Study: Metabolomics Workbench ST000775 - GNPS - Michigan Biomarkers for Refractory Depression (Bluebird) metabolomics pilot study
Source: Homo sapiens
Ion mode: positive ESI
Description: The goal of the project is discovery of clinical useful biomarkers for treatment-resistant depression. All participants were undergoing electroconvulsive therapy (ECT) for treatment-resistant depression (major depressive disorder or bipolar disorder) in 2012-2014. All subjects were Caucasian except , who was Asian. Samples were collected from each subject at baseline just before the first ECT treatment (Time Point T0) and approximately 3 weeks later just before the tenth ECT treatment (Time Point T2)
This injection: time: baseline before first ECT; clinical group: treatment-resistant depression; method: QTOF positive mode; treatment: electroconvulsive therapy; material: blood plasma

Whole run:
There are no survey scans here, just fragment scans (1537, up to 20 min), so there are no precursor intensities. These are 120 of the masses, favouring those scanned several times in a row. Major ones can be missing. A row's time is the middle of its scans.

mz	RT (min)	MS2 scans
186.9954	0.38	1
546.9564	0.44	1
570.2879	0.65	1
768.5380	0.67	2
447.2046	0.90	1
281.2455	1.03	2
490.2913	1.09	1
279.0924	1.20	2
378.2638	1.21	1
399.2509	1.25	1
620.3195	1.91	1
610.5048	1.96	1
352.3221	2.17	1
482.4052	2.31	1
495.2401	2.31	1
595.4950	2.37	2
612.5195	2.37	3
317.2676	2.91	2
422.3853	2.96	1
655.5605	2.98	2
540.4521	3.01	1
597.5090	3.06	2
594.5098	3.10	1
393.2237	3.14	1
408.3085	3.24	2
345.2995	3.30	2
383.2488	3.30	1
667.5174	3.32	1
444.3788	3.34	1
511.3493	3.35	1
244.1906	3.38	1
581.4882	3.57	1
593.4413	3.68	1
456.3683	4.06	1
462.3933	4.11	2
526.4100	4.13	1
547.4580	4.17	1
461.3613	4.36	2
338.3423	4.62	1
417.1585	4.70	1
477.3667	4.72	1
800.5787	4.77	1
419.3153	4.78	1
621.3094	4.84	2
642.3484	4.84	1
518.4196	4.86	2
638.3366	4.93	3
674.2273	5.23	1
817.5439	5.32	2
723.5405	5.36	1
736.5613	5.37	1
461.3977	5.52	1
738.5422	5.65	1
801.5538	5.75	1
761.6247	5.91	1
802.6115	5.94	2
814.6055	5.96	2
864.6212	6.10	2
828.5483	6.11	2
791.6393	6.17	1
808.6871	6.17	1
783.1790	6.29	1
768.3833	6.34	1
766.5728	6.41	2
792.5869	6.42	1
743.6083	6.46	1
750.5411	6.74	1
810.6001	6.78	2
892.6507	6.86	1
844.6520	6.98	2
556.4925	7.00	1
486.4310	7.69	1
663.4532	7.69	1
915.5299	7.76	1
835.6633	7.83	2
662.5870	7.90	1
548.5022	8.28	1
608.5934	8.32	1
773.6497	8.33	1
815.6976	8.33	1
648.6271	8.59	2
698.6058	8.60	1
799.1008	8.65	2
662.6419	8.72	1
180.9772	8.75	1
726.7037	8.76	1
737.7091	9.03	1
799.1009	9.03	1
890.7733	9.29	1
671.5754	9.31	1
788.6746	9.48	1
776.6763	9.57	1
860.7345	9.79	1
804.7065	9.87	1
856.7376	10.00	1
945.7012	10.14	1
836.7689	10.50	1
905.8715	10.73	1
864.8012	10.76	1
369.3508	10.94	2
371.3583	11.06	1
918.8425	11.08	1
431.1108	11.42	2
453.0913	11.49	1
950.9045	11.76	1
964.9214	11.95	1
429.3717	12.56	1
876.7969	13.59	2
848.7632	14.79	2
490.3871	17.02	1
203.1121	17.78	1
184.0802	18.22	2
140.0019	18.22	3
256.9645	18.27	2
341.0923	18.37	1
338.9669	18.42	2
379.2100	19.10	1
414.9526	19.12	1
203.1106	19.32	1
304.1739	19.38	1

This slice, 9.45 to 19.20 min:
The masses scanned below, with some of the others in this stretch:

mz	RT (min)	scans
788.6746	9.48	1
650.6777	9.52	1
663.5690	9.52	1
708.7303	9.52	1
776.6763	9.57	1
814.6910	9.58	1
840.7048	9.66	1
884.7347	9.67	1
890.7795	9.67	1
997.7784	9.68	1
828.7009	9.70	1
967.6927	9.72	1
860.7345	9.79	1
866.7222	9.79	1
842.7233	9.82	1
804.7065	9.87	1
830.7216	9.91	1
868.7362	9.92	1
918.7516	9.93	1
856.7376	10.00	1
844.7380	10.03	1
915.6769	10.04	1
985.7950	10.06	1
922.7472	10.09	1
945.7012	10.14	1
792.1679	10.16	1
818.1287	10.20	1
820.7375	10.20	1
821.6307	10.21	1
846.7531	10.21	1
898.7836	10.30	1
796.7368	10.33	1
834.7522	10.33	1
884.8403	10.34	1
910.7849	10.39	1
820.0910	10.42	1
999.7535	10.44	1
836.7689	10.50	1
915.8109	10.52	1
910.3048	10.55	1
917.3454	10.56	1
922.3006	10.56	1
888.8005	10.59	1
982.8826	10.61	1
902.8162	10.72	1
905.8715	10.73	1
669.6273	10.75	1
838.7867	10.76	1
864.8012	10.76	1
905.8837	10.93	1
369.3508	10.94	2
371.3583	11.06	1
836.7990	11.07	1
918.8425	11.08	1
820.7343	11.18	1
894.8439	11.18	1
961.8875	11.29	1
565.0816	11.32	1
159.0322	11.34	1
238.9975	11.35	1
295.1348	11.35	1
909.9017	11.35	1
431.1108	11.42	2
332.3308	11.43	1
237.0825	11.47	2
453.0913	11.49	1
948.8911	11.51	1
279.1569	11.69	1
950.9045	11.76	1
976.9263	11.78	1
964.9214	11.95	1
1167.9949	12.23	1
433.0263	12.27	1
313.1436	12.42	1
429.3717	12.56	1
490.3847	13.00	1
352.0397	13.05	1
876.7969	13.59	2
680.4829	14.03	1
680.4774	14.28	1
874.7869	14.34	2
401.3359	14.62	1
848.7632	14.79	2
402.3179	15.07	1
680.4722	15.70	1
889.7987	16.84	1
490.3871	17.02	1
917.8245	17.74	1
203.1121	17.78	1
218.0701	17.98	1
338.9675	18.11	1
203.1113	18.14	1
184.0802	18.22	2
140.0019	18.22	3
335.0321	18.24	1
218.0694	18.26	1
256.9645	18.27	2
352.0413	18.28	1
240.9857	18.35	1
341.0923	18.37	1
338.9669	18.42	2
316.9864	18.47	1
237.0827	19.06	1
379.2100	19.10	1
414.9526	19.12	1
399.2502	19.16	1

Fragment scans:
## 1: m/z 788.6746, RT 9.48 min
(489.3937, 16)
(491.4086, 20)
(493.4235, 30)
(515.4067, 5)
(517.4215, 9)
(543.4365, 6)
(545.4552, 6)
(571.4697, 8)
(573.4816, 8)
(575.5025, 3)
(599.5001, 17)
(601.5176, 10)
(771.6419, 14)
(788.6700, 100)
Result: Precursor ion composition C49H90NO6+; no structure assigned.
Peak assignments:
788.6700: C49H90NO6+ precursor
601.5176: C39H69O4+
575.5025: C37H67O4+
545.4552: C35H61O4+
493.4235: C31H57O4+
491.4086: C31H55O4+
489.3937: C31H53O4+

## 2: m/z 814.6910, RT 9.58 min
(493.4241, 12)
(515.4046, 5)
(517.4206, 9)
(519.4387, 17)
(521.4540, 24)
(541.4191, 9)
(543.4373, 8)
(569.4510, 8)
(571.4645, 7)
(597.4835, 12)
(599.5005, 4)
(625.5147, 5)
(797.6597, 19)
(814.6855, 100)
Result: Formula only (level 4): ion C51H92NO6+; adduct uncertain.
Peak assignments:
814.6855: C51H92NO6+ precursor
571.4645: C36H61NO4+•
493.4241: C31H57O4+

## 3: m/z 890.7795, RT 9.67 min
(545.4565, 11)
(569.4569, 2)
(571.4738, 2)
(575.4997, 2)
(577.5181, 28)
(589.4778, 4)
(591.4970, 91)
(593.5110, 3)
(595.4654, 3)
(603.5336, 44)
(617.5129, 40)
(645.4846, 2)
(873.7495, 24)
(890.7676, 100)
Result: The ion is C55H104NO7+. Estimated probability 0.99. Class: Glycerolipids.
Peak assignments:
617.5129: C39H69O5+
603.5336: C39H71O4+
591.4970: C37H67O5+
577.5181: C37H69O4+
545.4565: C35H61O4+

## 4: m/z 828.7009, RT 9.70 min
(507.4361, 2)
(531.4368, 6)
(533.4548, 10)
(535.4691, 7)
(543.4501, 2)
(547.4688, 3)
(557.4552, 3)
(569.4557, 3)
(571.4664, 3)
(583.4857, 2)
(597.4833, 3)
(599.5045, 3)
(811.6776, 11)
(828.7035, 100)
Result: Level 4: C52H94NO6+.
Peak assignments:
828.7035: C52H94NO6+ precursor
599.5045: C39H67O4+
569.4557: C37H61O4+
557.4552: C36H61O4+
533.4548: C34H61O4+

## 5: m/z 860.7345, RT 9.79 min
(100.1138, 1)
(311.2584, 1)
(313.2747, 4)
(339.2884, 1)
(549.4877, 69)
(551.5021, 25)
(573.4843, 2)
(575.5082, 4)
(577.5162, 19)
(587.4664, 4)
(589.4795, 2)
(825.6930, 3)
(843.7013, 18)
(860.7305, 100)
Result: Ion C53H98NO7+, likely [M+NH4]+ of C53H94O7; structure open. Estimated probability 0.98.
Peak assignments:
860.7305: C53H98NO7+ precursor
587.4664: C37H63O5+
575.5082: C37H67O4+
551.5021: C35H67O4+
549.4877: C35H65O4+
313.2747: C19H37O3+

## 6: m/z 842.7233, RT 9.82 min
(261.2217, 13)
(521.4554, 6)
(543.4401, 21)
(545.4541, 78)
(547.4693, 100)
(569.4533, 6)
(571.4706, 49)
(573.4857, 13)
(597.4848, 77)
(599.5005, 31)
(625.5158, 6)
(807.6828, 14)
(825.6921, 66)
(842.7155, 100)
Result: Level 4: C53H96NO6+.
Peak assignments:
573.4857: C37H65O4+
571.4706: C37H63O4+
543.4401: C35H59O4+
521.4554: C33H61O4+
261.2217: C18H29O+

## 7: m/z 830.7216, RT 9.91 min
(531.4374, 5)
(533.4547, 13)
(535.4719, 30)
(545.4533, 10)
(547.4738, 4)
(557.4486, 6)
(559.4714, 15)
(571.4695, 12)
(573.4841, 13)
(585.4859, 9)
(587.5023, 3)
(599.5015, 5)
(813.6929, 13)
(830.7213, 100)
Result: The ion is C52H96NO6+. Estimated probability 0.99. Class: Glycerolipids.
Peak assignments:
830.7213: C52H96NO6+ precursor
599.5015: C39H67O4+
587.5023: C38H67O4+
585.4859: C38H65O4+
559.4714: C36H63O4+
557.4486: C35H59NO4+•
547.4738: C35H63O4+
535.4719: C34H63O4+
533.4547: C34H61O4+

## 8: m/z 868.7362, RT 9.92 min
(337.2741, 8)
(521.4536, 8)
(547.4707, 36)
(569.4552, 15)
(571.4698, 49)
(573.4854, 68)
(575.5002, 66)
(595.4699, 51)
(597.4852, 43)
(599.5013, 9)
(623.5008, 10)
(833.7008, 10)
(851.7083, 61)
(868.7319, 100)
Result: Level 4: C55H98NO6+.
Peak assignments:
868.7319: C55H98NO6+ precursor
833.7008: C55H93O5+ loss of H2O + NH3
599.5013: C39H67O4+
595.4699: C39H63O4+
569.4552: C37H61O4+
547.4707: C35H63O4+
337.2741: C21H37O3+

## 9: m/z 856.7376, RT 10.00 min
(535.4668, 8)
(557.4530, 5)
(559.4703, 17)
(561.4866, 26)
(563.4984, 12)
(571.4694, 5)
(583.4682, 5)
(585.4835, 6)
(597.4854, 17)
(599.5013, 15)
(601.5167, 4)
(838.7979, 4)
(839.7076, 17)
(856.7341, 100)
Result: Precursor ion composition C54H98NO6+; no structure assigned.
Peak assignments:
856.7341: C54H98NO6+ precursor
601.5167: C39H69O4+
599.5013: C39H67O4+
561.4866: C36H65O4+
559.4703: C36H63O4+

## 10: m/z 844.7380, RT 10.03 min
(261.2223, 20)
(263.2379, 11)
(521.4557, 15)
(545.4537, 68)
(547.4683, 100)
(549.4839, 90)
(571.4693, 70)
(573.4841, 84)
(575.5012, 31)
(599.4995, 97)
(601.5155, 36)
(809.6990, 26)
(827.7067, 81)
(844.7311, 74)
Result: Level 4: C53H98NO6+.
Peak assignments:
809.6990: C53H93O5+ loss of H2O + NH3
575.5012: C37H67O4+
521.4557: C33H61O4+
263.2379: C18H31O+
261.2223: C18H29O+

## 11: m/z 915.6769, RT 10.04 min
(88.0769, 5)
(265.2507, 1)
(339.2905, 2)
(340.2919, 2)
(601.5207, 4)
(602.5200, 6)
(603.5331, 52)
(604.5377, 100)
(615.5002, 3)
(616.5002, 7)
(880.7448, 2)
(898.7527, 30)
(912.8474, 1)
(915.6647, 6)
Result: Ion formula probably C57H96KO6+.
Peak assignments:
604.5377: C41H73K+•
603.5331: C39H71O4+

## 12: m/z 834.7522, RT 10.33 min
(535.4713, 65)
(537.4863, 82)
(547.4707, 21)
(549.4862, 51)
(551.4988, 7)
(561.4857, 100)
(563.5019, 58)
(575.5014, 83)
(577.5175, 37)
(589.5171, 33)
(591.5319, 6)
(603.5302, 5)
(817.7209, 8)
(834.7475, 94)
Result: Level 3: TG 49:2 | C52H96O6 | [M+NH4]+.
Peak assignments:
834.7475: C52H100NO6+ precursor
589.5171: C38H69O4+
577.5175: C37H69O4+
575.5014: C37H67O4+
563.5019: C36H67O4+
561.4857: C36H65O4+
549.4862: C35H65O4+
547.4707: C35H63O4+
537.4863: C34H65O4+
535.4713: C34H63O4+

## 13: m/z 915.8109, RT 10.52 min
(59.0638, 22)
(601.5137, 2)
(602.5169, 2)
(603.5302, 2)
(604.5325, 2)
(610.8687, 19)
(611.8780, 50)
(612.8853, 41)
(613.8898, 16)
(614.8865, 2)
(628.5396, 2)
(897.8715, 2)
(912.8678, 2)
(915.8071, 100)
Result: Ion formula probably C58H108NO6+. What was isolated is the M+1 isotope of that ion.

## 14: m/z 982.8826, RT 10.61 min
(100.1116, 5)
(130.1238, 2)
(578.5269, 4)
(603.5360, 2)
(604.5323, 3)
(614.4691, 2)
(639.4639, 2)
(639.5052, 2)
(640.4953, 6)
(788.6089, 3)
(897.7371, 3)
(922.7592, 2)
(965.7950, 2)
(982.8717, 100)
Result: Ion formula probably C63H116NO6+. A better scan would help confirm this.

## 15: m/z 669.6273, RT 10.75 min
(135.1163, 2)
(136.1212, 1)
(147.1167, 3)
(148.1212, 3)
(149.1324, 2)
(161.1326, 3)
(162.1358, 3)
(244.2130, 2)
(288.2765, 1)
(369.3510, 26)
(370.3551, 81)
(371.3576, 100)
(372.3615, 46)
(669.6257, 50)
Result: Ranked ion formulas (unconfirmed): C44H81N2O2+, score 0.31.

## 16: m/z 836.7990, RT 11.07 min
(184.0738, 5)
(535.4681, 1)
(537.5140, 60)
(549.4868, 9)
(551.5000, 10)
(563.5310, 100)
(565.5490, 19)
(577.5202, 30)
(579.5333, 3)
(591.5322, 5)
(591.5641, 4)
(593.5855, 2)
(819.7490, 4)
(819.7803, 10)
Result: Ion formula probably C53H106NO5+. Estimated probability 0.88. Class: Glycerolipids. A better scan would help confirm this.
Peak assignments:
819.7803: C53H103O5+ loss of NH3

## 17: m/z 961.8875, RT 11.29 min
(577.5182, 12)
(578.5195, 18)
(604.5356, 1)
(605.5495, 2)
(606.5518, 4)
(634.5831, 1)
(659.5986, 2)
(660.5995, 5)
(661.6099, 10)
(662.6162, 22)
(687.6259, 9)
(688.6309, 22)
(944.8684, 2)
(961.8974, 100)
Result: Ion formula probably C60H117N2O6+. This ion alone may not settle the call. Estimated probability 0.75.
Peak assignments:
961.8974: C60H117N2O6+ precursor
944.8684: C60H114NO6+ loss of NH3
688.6309: C44H82NO4+
687.6259: C40H83N2O6+
661.6099: C38H81N2O6+
660.5995: C42H78NO4+
634.5831: C40H76NO4+
606.5518: C38H72NO4+
604.5356: C38H70NO4+
578.5195: C36H68NO4+

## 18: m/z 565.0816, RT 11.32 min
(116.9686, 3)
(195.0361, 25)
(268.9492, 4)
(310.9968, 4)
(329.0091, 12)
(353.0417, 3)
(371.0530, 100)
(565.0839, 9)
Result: Ranked ion formulas (unconfirmed): C16H27N2O16P2+, score 0.24; C27H22N2O8PS+, score 0.13.

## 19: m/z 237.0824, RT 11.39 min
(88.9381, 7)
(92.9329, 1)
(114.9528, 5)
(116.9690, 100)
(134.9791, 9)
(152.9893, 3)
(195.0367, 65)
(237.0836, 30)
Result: Likely inorganic or metal-containing ion. Estimated probability 0.93.

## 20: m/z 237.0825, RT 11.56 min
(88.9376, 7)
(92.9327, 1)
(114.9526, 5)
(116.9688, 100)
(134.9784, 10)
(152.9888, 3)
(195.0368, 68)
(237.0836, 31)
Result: Likely inorganic or metal-containing ion. Estimated probability 0.93.

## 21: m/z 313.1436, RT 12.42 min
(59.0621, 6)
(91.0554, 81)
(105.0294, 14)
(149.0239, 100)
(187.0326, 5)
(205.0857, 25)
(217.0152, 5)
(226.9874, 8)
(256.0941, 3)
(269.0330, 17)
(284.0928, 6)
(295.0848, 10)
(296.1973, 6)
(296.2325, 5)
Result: Ranked ion formulas (unconfirmed): C19H21O4+, score 0.56. The first would be C19H20O4 as [M+H]+. Assuming C19H21O4+: assigned product ions: 205.0857 C12H13O3+, 149.0239 C8H5O3+, 91.0554 C7H7+.

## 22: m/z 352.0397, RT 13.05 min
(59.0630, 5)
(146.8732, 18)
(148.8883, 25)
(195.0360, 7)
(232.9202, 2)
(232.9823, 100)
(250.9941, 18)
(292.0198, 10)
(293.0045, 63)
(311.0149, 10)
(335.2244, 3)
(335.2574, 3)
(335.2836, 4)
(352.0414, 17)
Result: Ranked ion formulas (unconfirmed): C16H15ClNO4S+, score 0.09.

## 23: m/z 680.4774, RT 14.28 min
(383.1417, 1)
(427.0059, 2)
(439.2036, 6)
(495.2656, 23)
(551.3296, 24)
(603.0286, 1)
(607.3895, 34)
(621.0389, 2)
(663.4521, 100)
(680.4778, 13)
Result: Likely Tris(2,4-di-tert-butylphenyl)phosphate, CC(C)(C)c1ccc(OP(=O)(Oc2ccc(C(C)(C)C)cc2C(C)(C)C)Oc2ccc(C(C)(C)C)cc2C(C)(C)C)c(C(C)(C)C)c1 or a close isomer (C42H63O4P, [M+NH4]+). Estimated probability 0.78. Class: Organic phosphoric acids and derivatives.
Ranked candidates for C42H63O4P [M+NH4]+:
Tris(2,4-di-tert-butylphenyl)phosphate, CC(C)(C)c1ccc(OP(=O)(Oc2ccc(C(C)(C)C)cc2C(C)(C)C)Oc2ccc(C(C)(C)C)cc2C(C)(C)C)c(C(C)(C)C)c1: 0.36
tris(3,5-ditert-butylphenyl) phosphate, CC(C)(C)c1cc(OP(=O)(Oc2cc(C(C)(C)C)cc(C(C)(C)C)c2)Oc2cc(C(C)(C)C)cc(C(C)(C)C)c2)cc(C(C)(C)C)c1: 0.04
something else: 0.60
Peak assignments:
680.4778: C42H67NO4P+ precursor
663.4521: C42H64O4P+ loss of NH3
607.3895: C38H56O4P+ loss of C4H11N
551.3296: C34H48O4P+
495.2656: C30H40O4P+
439.2036: C26H32O4P+

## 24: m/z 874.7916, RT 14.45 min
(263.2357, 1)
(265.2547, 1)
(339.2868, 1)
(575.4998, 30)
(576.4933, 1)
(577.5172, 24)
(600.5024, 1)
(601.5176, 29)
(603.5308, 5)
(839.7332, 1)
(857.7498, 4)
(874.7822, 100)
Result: The ion is C55H104NO6+. Estimated probability 1.00. Class: Glycerolipids.
Peak assignments:
874.7822: C55H104NO6+ precursor
601.5176: C39H69O4+
577.5172: C37H69O4+

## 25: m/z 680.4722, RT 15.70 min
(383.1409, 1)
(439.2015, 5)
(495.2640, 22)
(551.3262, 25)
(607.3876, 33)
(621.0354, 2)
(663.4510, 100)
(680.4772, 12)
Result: Mass differences fit NH3 to 663.4510. Ranked ion formulas (unconfirmed): C35H70NO9S+, score 0.17.

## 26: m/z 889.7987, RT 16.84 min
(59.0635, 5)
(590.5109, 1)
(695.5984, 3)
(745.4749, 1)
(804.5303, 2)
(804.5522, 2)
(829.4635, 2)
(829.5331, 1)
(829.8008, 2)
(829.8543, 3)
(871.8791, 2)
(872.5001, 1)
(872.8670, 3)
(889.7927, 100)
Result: Ion formula probably C55H105N2O6+. This ion alone may not settle the call.

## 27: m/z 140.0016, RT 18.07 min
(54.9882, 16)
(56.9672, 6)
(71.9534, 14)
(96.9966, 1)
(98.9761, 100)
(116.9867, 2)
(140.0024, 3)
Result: Likely inorganic or metal-containing ion. Estimated probability 0.80.

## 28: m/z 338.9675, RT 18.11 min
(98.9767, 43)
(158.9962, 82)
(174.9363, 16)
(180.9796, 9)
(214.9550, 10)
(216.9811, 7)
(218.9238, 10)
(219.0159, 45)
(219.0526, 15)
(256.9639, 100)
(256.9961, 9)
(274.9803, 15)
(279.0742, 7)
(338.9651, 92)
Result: Likely inorganic or metal-containing ion. Estimated probability 0.80.

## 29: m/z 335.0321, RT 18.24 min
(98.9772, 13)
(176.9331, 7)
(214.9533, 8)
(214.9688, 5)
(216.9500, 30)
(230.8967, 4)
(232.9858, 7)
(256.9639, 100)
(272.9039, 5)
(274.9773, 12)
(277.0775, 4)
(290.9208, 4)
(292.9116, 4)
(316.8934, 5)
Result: Likely inorganic or metal-containing ion. Estimated probability 0.80.

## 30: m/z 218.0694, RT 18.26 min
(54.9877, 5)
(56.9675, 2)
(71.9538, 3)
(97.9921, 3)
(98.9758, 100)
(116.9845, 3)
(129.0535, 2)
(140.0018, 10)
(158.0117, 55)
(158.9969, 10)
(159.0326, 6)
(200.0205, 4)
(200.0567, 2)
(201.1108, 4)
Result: Reads as calcium adduct ion (CaC7H16NO4+). Estimated probability 0.62.

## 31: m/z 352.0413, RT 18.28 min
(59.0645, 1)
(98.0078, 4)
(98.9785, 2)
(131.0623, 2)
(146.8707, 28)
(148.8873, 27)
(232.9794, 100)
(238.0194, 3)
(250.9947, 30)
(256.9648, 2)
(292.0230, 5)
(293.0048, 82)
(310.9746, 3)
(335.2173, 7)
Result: Ranked ion formulas (unconfirmed): C14H14N3O4S2+, score 0.49; C11H15NO10P+, score 0.14.

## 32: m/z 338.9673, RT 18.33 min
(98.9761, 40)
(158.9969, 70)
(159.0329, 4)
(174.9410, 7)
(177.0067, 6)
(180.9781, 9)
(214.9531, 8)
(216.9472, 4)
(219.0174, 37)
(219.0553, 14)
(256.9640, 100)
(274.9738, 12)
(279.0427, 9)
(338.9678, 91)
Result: Likely inorganic or metal-containing ion. Estimated probability 0.80.

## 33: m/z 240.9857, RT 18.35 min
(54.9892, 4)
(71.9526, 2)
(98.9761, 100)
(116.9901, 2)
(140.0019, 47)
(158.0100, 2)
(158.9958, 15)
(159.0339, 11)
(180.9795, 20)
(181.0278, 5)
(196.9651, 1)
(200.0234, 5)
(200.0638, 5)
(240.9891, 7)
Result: Likely metal adduct ion. Estimated probability 0.51.

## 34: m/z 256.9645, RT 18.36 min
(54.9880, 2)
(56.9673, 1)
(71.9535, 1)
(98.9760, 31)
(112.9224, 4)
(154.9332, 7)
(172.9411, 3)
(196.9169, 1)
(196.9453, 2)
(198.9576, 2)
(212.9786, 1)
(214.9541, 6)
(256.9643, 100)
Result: Likely inorganic or metal-containing ion. Estimated probability 0.80.

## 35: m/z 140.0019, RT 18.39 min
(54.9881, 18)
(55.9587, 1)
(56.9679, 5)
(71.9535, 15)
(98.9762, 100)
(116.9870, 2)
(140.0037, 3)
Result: Likely inorganic or metal-containing ion. Estimated probability 0.80.

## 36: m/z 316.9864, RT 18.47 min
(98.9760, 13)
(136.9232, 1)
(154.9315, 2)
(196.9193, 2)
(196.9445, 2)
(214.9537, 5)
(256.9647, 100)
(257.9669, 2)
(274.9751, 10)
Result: Likely inorganic or metal-containing ion. Estimated probability 0.80.

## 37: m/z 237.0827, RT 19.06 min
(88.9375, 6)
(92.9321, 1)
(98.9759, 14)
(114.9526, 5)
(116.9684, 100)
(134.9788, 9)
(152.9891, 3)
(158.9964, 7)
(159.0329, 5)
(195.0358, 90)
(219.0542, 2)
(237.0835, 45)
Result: Likely inorganic or metal-containing ion. Estimated probability 0.93.

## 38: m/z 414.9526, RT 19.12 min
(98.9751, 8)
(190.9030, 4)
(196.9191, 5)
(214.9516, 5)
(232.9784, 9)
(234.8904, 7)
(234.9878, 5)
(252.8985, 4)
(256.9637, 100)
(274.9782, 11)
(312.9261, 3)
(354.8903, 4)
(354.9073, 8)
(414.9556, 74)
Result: Likely inorganic or metal-containing ion. Estimated probability 0.80.

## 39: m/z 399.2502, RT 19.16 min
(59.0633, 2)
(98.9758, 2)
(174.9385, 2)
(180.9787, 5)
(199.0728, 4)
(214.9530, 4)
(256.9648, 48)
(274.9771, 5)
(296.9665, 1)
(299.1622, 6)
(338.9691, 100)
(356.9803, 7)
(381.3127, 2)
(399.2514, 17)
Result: Ion formula probably C18H40O7P+. Much of the strong signal is not assigned to this ion.

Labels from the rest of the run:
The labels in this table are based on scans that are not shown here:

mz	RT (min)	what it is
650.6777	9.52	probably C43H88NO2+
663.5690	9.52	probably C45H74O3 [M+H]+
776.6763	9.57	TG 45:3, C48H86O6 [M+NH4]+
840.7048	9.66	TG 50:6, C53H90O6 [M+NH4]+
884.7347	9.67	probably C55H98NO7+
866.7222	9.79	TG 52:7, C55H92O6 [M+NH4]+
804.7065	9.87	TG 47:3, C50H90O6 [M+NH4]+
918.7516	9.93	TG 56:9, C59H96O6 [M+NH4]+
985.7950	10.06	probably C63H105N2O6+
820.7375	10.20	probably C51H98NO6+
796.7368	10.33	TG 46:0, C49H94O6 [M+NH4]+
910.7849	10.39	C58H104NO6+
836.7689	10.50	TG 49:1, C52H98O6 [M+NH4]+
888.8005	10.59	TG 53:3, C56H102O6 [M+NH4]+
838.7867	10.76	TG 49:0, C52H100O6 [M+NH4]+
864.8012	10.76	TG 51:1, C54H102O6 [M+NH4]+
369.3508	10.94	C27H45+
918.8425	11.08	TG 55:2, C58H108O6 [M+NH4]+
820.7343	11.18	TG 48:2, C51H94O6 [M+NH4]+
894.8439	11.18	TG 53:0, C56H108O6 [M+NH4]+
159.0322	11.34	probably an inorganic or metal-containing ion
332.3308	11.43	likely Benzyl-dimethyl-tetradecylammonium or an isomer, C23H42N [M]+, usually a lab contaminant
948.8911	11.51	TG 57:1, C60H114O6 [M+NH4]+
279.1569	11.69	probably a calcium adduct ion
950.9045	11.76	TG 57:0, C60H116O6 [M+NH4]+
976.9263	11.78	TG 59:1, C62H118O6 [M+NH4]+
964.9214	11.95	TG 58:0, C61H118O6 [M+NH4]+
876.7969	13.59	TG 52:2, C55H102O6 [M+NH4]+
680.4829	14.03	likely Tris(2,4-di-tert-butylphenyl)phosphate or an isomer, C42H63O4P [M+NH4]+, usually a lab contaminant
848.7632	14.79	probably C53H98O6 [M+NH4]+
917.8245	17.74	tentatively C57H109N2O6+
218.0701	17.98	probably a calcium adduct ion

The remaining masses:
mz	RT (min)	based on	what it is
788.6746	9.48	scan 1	C49H90NO6+
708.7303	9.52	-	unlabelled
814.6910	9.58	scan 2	C51H92NO6+
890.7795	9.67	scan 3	C55H104NO7+
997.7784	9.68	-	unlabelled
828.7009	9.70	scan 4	C52H94NO6+
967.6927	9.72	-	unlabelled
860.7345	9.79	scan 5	probably C53H94O7 [M+NH4]+
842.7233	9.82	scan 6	C53H96NO6+
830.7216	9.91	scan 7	C52H96NO6+
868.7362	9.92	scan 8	C55H98NO6+
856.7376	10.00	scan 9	C54H98NO6+
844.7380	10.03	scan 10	C53H98NO6+
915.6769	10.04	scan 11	tentatively C57H96KO6+
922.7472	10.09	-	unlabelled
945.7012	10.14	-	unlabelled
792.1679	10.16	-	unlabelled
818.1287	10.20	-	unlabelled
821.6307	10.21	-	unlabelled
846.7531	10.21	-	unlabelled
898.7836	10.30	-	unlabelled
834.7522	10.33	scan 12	TG 49:2, C52H96O6 [M+NH4]+
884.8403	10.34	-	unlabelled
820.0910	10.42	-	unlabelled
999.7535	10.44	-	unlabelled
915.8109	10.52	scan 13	perhaps an isotope peak of C58H108NO6+
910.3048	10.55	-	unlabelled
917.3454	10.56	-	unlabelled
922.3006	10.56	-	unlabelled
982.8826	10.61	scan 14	tentatively C63H116NO6+
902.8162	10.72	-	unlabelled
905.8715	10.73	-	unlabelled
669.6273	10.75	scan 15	unlabelled
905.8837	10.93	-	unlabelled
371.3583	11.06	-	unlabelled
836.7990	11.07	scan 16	tentatively C53H106NO5+
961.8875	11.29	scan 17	tentatively C60H117N2O6+
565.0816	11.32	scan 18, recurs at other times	unlabelled (perhaps background, or a peak's tail)
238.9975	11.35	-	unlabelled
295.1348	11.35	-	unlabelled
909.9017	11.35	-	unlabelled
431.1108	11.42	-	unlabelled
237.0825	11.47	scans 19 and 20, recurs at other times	probably an inorganic or metal-containing ion (perhaps background, or a peak's tail)
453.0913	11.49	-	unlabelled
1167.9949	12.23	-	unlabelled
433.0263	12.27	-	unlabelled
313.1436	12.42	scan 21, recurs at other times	unlabelled (perhaps background, or a peak's tail)
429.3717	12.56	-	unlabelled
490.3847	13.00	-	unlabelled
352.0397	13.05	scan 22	unlabelled
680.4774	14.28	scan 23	likely Tris(2,4-di-tert-butylphenyl)phosphate or an isomer, C42H63O4P [M+NH4]+, usually a lab contaminant
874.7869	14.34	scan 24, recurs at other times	C55H104NO6+ (perhaps background, or a peak's tail)
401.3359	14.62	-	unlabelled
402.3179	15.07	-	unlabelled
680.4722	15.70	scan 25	unlabelled
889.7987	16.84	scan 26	tentatively C55H105N2O6+
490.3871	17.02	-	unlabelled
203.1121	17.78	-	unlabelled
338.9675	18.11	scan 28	probably an inorganic or metal-containing ion
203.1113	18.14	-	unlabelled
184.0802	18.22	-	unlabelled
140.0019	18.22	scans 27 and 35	probably an inorganic or metal-containing ion
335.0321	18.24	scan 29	probably an inorganic or metal-containing ion
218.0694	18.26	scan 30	probably a calcium adduct ion
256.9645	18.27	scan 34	probably an inorganic or metal-containing ion
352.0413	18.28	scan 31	unlabelled
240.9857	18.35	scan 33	probably a metal adduct ion
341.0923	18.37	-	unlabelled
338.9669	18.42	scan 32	probably an inorganic or metal-containing ion
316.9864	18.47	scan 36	probably an inorganic or metal-containing ion
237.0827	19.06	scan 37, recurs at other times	probably an inorganic or metal-containing ion (perhaps background, or a peak's tail)
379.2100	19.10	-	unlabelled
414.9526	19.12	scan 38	probably an inorganic or metal-containing ion
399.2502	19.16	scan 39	tentatively C18H40O7P+ (the spectrum may be mixed)